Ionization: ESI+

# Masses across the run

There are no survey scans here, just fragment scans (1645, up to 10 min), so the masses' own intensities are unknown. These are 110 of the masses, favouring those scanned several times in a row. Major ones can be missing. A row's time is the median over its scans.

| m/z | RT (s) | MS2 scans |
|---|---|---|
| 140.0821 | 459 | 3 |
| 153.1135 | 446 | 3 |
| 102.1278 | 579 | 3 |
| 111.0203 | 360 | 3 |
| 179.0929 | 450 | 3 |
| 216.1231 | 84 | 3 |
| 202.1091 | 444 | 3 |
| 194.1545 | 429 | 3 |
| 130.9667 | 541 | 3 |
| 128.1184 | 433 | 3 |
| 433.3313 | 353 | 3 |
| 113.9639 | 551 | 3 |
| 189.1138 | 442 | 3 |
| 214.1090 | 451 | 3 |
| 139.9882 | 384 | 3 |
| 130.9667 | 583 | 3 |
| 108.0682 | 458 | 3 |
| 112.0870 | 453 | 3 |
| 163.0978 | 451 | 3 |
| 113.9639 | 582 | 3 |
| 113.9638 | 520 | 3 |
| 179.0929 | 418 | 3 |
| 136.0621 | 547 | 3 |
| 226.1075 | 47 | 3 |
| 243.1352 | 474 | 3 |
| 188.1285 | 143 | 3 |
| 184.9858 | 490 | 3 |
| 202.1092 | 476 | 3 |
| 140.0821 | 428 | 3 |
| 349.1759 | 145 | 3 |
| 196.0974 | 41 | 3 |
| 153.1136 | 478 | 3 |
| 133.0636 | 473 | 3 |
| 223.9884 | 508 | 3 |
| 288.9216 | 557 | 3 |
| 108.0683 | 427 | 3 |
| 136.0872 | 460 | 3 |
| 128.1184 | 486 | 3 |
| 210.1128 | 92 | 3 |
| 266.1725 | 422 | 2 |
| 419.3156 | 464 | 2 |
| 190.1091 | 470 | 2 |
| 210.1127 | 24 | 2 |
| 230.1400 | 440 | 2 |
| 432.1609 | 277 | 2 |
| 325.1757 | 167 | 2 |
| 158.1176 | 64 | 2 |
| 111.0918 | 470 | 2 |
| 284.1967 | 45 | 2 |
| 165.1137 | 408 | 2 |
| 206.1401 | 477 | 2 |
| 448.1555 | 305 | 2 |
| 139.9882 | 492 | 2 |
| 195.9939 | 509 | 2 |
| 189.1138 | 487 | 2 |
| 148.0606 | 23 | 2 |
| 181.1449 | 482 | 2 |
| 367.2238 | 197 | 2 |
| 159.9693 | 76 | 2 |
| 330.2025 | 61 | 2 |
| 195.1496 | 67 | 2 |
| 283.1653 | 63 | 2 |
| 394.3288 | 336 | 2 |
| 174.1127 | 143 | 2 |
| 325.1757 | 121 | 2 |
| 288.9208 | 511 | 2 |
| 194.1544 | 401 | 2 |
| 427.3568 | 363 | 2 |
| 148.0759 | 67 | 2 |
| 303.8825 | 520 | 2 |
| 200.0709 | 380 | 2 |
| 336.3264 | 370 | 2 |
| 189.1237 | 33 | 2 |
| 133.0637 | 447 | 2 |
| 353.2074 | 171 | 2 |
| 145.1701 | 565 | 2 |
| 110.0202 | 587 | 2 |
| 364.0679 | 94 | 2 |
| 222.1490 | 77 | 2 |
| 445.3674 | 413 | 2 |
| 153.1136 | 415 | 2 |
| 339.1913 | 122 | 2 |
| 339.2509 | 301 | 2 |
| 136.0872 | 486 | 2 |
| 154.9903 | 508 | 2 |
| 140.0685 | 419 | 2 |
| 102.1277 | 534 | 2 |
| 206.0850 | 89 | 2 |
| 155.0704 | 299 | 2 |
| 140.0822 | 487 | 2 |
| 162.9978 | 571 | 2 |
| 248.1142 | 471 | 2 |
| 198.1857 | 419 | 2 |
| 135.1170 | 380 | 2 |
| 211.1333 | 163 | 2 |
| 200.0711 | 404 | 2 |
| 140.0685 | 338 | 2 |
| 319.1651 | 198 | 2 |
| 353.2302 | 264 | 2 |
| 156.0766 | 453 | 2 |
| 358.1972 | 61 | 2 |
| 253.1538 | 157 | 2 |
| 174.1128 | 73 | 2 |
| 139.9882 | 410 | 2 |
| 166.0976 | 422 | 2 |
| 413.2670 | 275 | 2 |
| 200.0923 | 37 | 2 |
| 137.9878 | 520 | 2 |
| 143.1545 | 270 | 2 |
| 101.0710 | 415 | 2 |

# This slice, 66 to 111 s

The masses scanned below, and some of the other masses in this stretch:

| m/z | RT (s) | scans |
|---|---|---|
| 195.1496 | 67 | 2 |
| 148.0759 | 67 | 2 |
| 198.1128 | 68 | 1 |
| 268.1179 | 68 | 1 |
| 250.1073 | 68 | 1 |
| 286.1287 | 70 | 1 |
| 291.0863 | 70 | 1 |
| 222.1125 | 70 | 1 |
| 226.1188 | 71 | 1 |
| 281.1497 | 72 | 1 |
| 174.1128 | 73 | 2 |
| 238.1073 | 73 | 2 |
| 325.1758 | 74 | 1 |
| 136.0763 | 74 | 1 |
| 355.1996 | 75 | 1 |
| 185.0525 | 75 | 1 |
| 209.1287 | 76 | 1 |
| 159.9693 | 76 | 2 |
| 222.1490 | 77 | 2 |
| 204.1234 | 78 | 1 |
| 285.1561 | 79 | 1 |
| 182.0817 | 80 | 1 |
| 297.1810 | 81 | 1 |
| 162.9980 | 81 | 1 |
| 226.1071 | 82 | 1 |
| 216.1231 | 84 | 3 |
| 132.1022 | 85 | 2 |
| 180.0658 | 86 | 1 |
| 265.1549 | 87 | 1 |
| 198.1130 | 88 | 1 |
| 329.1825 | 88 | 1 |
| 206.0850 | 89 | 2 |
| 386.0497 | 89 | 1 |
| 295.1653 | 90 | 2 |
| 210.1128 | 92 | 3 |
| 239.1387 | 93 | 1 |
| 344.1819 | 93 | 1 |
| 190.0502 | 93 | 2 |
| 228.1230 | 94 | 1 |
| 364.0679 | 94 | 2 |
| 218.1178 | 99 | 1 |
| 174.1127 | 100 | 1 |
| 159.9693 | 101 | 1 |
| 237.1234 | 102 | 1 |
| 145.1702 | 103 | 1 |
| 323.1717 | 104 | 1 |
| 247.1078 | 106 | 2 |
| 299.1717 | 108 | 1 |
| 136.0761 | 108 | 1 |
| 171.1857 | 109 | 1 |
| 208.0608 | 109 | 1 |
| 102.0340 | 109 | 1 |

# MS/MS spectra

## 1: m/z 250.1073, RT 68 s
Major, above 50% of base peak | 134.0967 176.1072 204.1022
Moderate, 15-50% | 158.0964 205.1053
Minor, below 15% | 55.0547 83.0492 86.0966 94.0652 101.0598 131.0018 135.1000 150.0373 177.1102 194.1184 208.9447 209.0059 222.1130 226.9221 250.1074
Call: Ion formula C13H16NO4+; adduct and structure open.
Peaks:
- 55.0547: C4H7+
- 83.0492: C5H7O+
- 86.0966: C5H12N+
- 94.0652: C6H8N+
- 101.0598: C5H9O2+
- 134.0967: C9H12N+
- 158.0964: C11H12N+
- 176.1072: C11H14NO+
- 194.1184: C11H16NO2+
- 204.1022: C12H14NO2+
- 222.1130: C12H16NO3+
- 250.1074: C13H16NO4+ precursor

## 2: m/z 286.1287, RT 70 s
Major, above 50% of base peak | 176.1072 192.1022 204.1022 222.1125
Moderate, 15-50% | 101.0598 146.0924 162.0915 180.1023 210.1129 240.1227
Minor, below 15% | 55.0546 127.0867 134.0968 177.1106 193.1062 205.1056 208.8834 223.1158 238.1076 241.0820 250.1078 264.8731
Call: Ion C13H20NO6+, likely [M+H]+ of C13H19NO6; structure open.
Peaks:
- 55.0546: C4H7+
- 101.0598: C5H9O2+
- 134.0968: C9H12N+
- 162.0915: C10H12NO+
- 176.1072: C11H14NO+
- 180.1023: C10H14NO2+
- 192.1022: C11H14NO2+
- 204.1022: C12H14NO2+
- 210.1129: C11H16NO3+
- 222.1125: C12H16NO3+
- 238.1076: C12H16NO4+
- 240.1227: C12H18NO4+
- 250.1078: C13H16NO4+

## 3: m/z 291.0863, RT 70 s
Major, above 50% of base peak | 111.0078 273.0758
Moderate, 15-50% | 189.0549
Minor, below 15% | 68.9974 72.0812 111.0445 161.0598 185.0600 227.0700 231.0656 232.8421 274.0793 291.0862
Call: Ion C15H15O6+, likely [M+H]+ of C15H14O6; structure open.
Peaks:
- 68.9974: C3HO2+
- 111.0078: C5H3O3+
- 111.0445: C6H7O2+
- 161.0598: C10H9O2+
- 185.0600: C12H9O2+
- 189.0549: C11H9O3+
- 227.0700: C14H11O3+
- 231.0656: C13H11O4+
- 273.0758: C15H13O5+
- 291.0862: C15H15O6+ precursor

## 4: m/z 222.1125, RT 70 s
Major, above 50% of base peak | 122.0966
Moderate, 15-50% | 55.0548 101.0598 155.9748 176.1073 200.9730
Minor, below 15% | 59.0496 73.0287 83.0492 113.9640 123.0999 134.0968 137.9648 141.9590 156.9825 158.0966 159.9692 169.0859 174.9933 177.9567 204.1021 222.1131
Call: Ion C12H16NO3+, likely [M+H]+ of C12H15NO3; structure open.
Peaks:
- 55.0548: C4H7+
- 59.0496: C3H7O+
- 73.0287: C3H5O2+
- 83.0492: C5H7O+
- 101.0598: C5H9O2+
- 122.0966: C8H12N+
- 134.0968: C9H12N+
- 158.0966: C11H12N+
- 169.0859: C9H13O3+
- 176.1073: C11H14NO+
- 204.1021: C12H14NO2+
- 222.1131: C12H16NO3+ precursor

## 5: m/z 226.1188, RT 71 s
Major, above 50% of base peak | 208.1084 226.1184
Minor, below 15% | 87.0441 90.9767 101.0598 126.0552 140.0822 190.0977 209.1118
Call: Ion C10H16N3O3+, likely [M+H]+ of C10H15N3O3; structure open.
Peaks:
- 87.0441: C4H7O2+
- 101.0598: C5H9O2+
- 126.0552: C6H8NO2+
- 140.0822: C6H10N3O+
- 190.0977: C10H12N3O+
- 208.1084: C10H14N3O2+
- 226.1184: C10H16N3O3+ precursor
Chance of each structure for C10H15N3O3 [M+H]+:
- O=C(O)CCCn1nc2n(c1=O)CCCC2, p=7%
- 4-[(4-methoxy-6-methylpyrimidin-2-yl)amino]butanoic acid, COc1cc(C)nc(NCCCC(=O)O)n1, p=7%
- none of these, p=86%

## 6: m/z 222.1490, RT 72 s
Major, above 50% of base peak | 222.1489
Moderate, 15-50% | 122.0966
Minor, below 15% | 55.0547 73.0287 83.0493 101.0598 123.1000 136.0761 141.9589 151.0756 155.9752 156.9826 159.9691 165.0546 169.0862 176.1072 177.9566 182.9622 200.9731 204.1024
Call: Ion formula C13H20NO2+; adduct and structure open.
Peaks:
- 55.0547: C4H7+
- 73.0287: C3H5O2+
- 83.0493: C5H7O+
- 101.0598: C5H9O2+
- 122.0966: C8H12N+
- 136.0761: C8H10NO+
- 151.0756: C9H11O2+
- 176.1072: C11H14NO+
- 222.1489: C13H20NO2+ precursor

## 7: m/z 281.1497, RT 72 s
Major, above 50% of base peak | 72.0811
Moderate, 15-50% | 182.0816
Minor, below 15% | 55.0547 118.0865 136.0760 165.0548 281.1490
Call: C14H20N2O4, seen as [M+H]+. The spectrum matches Val-Tyr, CC(C)C(N)C(=O)NC(Cc1ccc(O)cc1)C(=O)O (MSI level 2).
Peaks:
- 55.0547: C4H7+
- 72.0811: C4H10N+ valine immonium
- 136.0760: C8H10NO+ tyrosine immonium
- 165.0548: C9H9O3+
- 182.0816: C9H12NO3+
- 281.1490: C14H21N2O4+ precursor

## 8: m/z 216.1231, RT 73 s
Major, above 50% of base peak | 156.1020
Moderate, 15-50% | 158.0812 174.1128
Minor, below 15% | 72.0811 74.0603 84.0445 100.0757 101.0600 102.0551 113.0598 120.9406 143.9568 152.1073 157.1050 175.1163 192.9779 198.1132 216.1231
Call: Ion C10H18NO4+, likely [M+H]+ of C10H17NO4; structure open.
Peaks:
- 72.0811: C4H10N+
- 74.0603: C3H8NO+
- 84.0445: C4H6NO+
- 100.0757: C5H10NO+
- 101.0600: C5H9O2+
- 102.0551: C4H8NO2+
- 113.0598: C6H9O2+
- 152.1073: C9H14NO+
- 156.1020: C8H14NO2+
- 158.0812: C7H12NO3+
- 174.1128: C8H16NO3+
- 198.1132: C10H16NO3+
- 216.1231: C10H18NO4+ precursor

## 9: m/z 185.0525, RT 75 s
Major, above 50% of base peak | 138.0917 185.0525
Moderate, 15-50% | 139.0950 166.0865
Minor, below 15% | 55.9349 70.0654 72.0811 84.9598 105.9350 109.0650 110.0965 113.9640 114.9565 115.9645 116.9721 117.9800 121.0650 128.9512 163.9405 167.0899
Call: Fragments with one fitting formula: 121.0650 C8H9O+. No formula scored well. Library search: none.

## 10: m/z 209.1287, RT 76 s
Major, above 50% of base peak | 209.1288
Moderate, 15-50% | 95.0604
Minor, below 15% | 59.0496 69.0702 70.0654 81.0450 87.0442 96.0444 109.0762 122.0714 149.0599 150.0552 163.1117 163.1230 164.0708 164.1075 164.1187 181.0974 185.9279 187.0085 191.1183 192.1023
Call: Ion formula C11H17N2O2+; adduct and structure open.
Peaks:
- 59.0496: C3H7O+
- 69.0702: C5H9+
- 70.0654: C4H8N+
- 81.0450: C4H5N2+
- 87.0442: C4H7O2+
- 95.0604: C5H7N2+
- 96.0444: C5H6NO+
- 109.0762: C6H9N2+
- 149.0599: C9H9O2+
- 150.0552: C8H8NO2+
- 163.1230: C10H15N2+
- 164.0708: C9H10NO2+
- 164.1075: C10H14NO+
- 181.0974: C9H13N2O2+
- 191.1183: C11H15N2O+
- 192.1023: C11H14NO2+
- 209.1288: C11H17N2O2+ precursor

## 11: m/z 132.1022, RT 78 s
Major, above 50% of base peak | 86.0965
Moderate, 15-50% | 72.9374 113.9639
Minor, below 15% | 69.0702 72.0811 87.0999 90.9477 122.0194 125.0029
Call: Ion formula C6H14NO2+; adduct and structure open. Possibly formed in the source.
Peaks:
- 69.0702: C5H9+
- 72.0811: C4H10N+
- 86.0965: C5H12N+

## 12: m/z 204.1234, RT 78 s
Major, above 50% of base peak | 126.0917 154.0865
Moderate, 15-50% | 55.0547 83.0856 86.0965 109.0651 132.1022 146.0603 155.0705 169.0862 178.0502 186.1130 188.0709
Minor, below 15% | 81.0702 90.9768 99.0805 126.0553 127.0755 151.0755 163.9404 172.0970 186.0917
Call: Ion formula C9H18NO4+; adduct and structure open.
Peaks:
- 55.0547: C4H7+
- 81.0702: C6H9+
- 83.0856: C6H11+
- 86.0965: C5H12N+
- 99.0805: C6H11O+
- 109.0651: C7H9O+
- 126.0553: C6H8NO2+
- 126.0917: C7H12NO+
- 127.0755: C7H11O2+
- 132.1022: C6H14NO2+
- 151.0755: C9H11O2+
- 154.0865: C8H12NO2+
- 155.0705: C8H11O3+
- 169.0862: C9H13O3+
- 172.0970: C8H14NO3+
- 186.1130: C9H16NO3+

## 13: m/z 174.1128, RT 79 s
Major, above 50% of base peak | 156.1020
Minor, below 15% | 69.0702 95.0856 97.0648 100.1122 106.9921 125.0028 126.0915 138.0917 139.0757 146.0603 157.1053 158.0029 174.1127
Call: Ion C8H16NO3+, likely [M+H]+ of C8H15NO3; structure open.
Peaks:
- 69.0702: C5H9+
- 95.0856: C7H11+
- 97.0648: C6H9O+
- 100.1122: C6H14N+
- 126.0915: C7H12NO+
- 138.0917: C8H12NO+
- 139.0757: C8H11O2+
- 156.1020: C8H14NO2+
- 174.1127: C8H16NO3+ precursor
Chance of each structure for C8H15NO3 [M+H]+:
- 8-amino-3-oxooctanoic acid, NCCCCCC(=O)CC(=O)O, p=10%
- none of these, p=90%

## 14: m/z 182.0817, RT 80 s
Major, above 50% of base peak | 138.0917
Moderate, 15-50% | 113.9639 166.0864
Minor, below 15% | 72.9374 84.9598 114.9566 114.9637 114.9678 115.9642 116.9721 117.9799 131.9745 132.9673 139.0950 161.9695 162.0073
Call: Ion C9H12NO3+, likely [M+H]+ of C9H11NO3; structure open.

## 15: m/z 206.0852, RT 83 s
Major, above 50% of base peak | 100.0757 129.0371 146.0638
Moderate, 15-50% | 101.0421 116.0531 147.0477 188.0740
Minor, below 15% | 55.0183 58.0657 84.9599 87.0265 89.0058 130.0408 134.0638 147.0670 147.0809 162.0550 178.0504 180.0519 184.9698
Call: Ion C8H16NO3S+, likely [M+H]+ of C8H15NO3S; structure open.
Peaks:
- 55.0183: C3H3O+
- 58.0657: C3H8N+
- 87.0265: C4H7S+
- 89.0058: C3H5OS+
- 100.0757: C5H10NO+
- 101.0421: C5H9S+
- 116.0531: C5H10NS+
- 129.0371: C6H9OS+
- 134.0638: C5H12NOS+
- 146.0638: C6H12NOS+
- 147.0477: C6H11O2S+
- 188.0740: C8H14NO2S+
Chance of each structure for C8H15NO3S [M+H]+:
- 3-[(2R)-2-acetamidopropyl]sulfanylpropanoic acid, CC(=O)NC(C)CSCCC(=O)O, p=12%
- 3-(3-acetamidopropylsulfanyl)propanoic acid, CC(=O)NCCCSCCC(=O)O, p=8%
- none of these, p=80%

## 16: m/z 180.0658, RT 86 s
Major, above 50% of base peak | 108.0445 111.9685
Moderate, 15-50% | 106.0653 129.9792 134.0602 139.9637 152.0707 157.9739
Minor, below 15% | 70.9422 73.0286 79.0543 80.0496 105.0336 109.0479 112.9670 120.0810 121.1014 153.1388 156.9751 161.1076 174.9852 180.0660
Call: Ion formula C9H10NO3+; adduct and structure open.
Peaks:
- 73.0286: C3H5O2+
- 79.0543: C6H7+
- 80.0496: C5H6N+
- 105.0336: C7H5O+
- 106.0653: C7H8N+
- 108.0445: C6H6NO+
- 134.0602: C8H8NO+
- 152.0707: C8H10NO2+
- 180.0660: C9H10NO3+ precursor
Chance of each structure:
- 2-[2-formyl-5-(hydroxymethyl)pyrrol-1-yl]propanoic acid, CC(C(=O)O)n1c(C=O)ccc1CO as [M+H-H2O]+ (in silico), p=9%
- CC1C(=O)OCc2ccc(C=O)n21 as [M+H]+, p=8%
- none of these, p=83%

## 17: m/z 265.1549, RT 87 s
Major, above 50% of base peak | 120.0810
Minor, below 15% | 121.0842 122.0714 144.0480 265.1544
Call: C14H20N2O3, seen as [M+H]+. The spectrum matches Phenylalanylvaline, CC(C)C(NC(=O)C(N)Cc1ccccc1)C(=O)O (MSI level 2).
Peaks:
- 120.0810: C8H10N+ phenylalanine immonium
- 265.1544: C14H21N2O3+ precursor

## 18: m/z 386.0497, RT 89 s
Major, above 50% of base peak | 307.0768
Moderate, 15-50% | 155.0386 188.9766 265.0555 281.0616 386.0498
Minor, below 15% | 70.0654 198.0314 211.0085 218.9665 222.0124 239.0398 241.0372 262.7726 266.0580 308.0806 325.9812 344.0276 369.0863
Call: Ion C10H17N7NaO2S3+, likely [M+Na]+ of C10H17N7O2S3; structure open.
Peaks:
- 70.0654: C4H8N+
- 155.0386: C5H7N4S+
- 188.9766: C3H6N2NaO2S2+
- 198.0314: C5H9N3NaO2S+
- 218.9665: C7H4N2NaOS2+
- 239.0398: C7H12N4NaS2+
- 265.0555: C9H14N4NaS2+
- 281.0616: C8H14N6NaS2+
- 307.0768: C10H16N6NaS2+
- 325.9812: C8H9N5NaO2S3+
- 344.0276: C9H15N5NaO2S3+
- 386.0498: C10H17N7NaO2S3+ precursor
Chance of each structure for C10H17N7O2S3 [M+Na]+:
- CC1N=C(CCSCc2csc(N=C(N)N)n2)NS(=O)(=O)N1, p=32%
- none of these, p=68%

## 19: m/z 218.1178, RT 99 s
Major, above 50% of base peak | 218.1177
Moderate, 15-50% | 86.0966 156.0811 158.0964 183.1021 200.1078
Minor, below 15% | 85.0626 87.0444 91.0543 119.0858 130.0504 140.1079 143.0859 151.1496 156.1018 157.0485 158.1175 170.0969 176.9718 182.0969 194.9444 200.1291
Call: Ion formula C13H16NO2+; adduct and structure open.
Peaks:
- 86.0966: C5H12N+
- 87.0444: C4H7O2+
- 91.0543: C7H7+
- 119.0858: C9H11+
- 143.0859: C11H11+
- 156.0811: C11H10N+
- 158.0964: C11H12N+
- 170.0969: C12H12N+
- 182.0969: C13H12N+
- 200.1078: C13H14NO+
- 218.1177: C13H16NO2+ precursor

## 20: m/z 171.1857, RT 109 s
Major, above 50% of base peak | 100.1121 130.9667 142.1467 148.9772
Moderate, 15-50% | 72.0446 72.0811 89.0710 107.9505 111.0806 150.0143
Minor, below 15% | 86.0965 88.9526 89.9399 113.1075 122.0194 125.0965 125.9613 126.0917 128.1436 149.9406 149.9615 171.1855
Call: Ion C10H23N2+, likely [M+H]+ of C10H22N2; structure open. Much of the strong signal is not assigned to this ion.

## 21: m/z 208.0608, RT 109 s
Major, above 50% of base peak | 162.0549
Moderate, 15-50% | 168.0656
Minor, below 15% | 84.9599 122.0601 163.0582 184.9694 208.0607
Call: Ion C10H10NO4+, likely [M+H]+ of C10H9NO4; structure open.
Peaks:
- 122.0601: C7H8NO+
- 162.0549: C9H8NO2+
- 208.0607: C10H10NO4+ precursor

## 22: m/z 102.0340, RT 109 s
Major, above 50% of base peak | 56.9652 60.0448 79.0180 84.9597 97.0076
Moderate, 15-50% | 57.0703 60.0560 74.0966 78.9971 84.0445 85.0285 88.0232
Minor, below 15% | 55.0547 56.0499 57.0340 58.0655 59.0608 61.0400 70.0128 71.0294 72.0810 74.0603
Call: No formula scored well. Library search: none.

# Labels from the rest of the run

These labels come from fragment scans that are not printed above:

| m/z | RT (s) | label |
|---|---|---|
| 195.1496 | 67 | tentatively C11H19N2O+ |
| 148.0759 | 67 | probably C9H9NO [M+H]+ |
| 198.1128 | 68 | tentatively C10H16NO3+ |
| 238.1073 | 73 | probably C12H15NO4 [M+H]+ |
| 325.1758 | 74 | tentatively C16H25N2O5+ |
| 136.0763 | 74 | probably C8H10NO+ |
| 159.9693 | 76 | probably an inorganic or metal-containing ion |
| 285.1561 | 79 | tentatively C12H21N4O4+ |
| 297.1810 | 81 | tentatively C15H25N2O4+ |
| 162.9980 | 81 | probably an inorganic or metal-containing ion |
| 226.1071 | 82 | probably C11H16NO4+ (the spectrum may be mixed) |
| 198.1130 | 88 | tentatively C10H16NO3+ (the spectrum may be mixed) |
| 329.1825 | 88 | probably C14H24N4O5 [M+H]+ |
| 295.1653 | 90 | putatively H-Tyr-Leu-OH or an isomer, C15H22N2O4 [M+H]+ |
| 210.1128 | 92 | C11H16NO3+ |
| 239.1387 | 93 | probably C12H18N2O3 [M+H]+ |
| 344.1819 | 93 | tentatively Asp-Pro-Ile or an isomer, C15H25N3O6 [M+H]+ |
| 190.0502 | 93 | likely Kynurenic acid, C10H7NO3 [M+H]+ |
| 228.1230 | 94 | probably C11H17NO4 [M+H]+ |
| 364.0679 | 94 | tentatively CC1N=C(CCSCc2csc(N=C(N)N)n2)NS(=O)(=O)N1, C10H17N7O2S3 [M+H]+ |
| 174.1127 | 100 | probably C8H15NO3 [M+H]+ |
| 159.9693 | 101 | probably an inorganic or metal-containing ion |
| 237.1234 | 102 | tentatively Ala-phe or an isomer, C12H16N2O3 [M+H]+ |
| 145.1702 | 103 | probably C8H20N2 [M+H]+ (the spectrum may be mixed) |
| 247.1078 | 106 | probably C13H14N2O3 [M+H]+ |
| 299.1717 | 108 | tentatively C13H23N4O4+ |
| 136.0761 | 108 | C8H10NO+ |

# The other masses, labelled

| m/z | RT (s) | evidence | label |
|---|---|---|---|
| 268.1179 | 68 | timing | probably [M+H-H2O]+ of the molecule that gives 286.1287 (C13H19NO6) |
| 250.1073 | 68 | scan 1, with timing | probably [M+H-2H2O]+ of the molecule that gives 286.1287 (C13H19NO6) |
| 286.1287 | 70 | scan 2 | probably C13H19NO6 [M+H]+ |
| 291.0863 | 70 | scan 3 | probably C15H14O6 [M+H]+ |
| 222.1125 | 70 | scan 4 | probably C12H15NO3 [M+H]+ |
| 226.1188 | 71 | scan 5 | probably C10H15N3O3 [M+H]+ |
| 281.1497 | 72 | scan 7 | putatively Val-Tyr, C14H20N2O4 [M+H]+ |
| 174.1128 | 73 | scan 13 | probably C8H15NO3 [M+H]+ |
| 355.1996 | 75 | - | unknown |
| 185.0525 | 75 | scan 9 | unknown |
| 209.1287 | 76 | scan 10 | C11H17N2O2+ |
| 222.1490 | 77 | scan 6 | C13H20NO2+ |
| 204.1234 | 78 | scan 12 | C9H18NO4+ |
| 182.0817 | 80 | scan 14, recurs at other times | probably C9H11NO3 [M+H]+ (perhaps background, or a peak's tail) |
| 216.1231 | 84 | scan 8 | probably C10H17NO4 [M+H]+ |
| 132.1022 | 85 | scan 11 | C6H14NO2+ |
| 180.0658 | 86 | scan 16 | C9H10NO3+ |
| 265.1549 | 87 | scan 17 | putatively Phenylalanylvaline, C14H20N2O3 [M+H]+ |
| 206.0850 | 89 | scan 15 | probably C8H15NO3S [M+H]+ |
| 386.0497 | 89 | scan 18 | probably C10H17N7O2S3 [M+Na]+ |
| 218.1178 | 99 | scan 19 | C13H16NO2+ |
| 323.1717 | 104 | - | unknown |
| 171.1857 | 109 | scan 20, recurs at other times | probably C10H22N2 [M+H]+ (the spectrum may be mixed) (perhaps background, or a peak's tail) |
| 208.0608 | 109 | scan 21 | probably C10H9NO4 [M+H]+ |
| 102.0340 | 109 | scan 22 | unknown |

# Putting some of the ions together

- At 70 s, 3 masses probably come from one molecule, C13H19NO6: 286.1287 [M+H]+, 268.1179 [M+H-H2O]+ and 250.1073 [M+H-2H2O]+.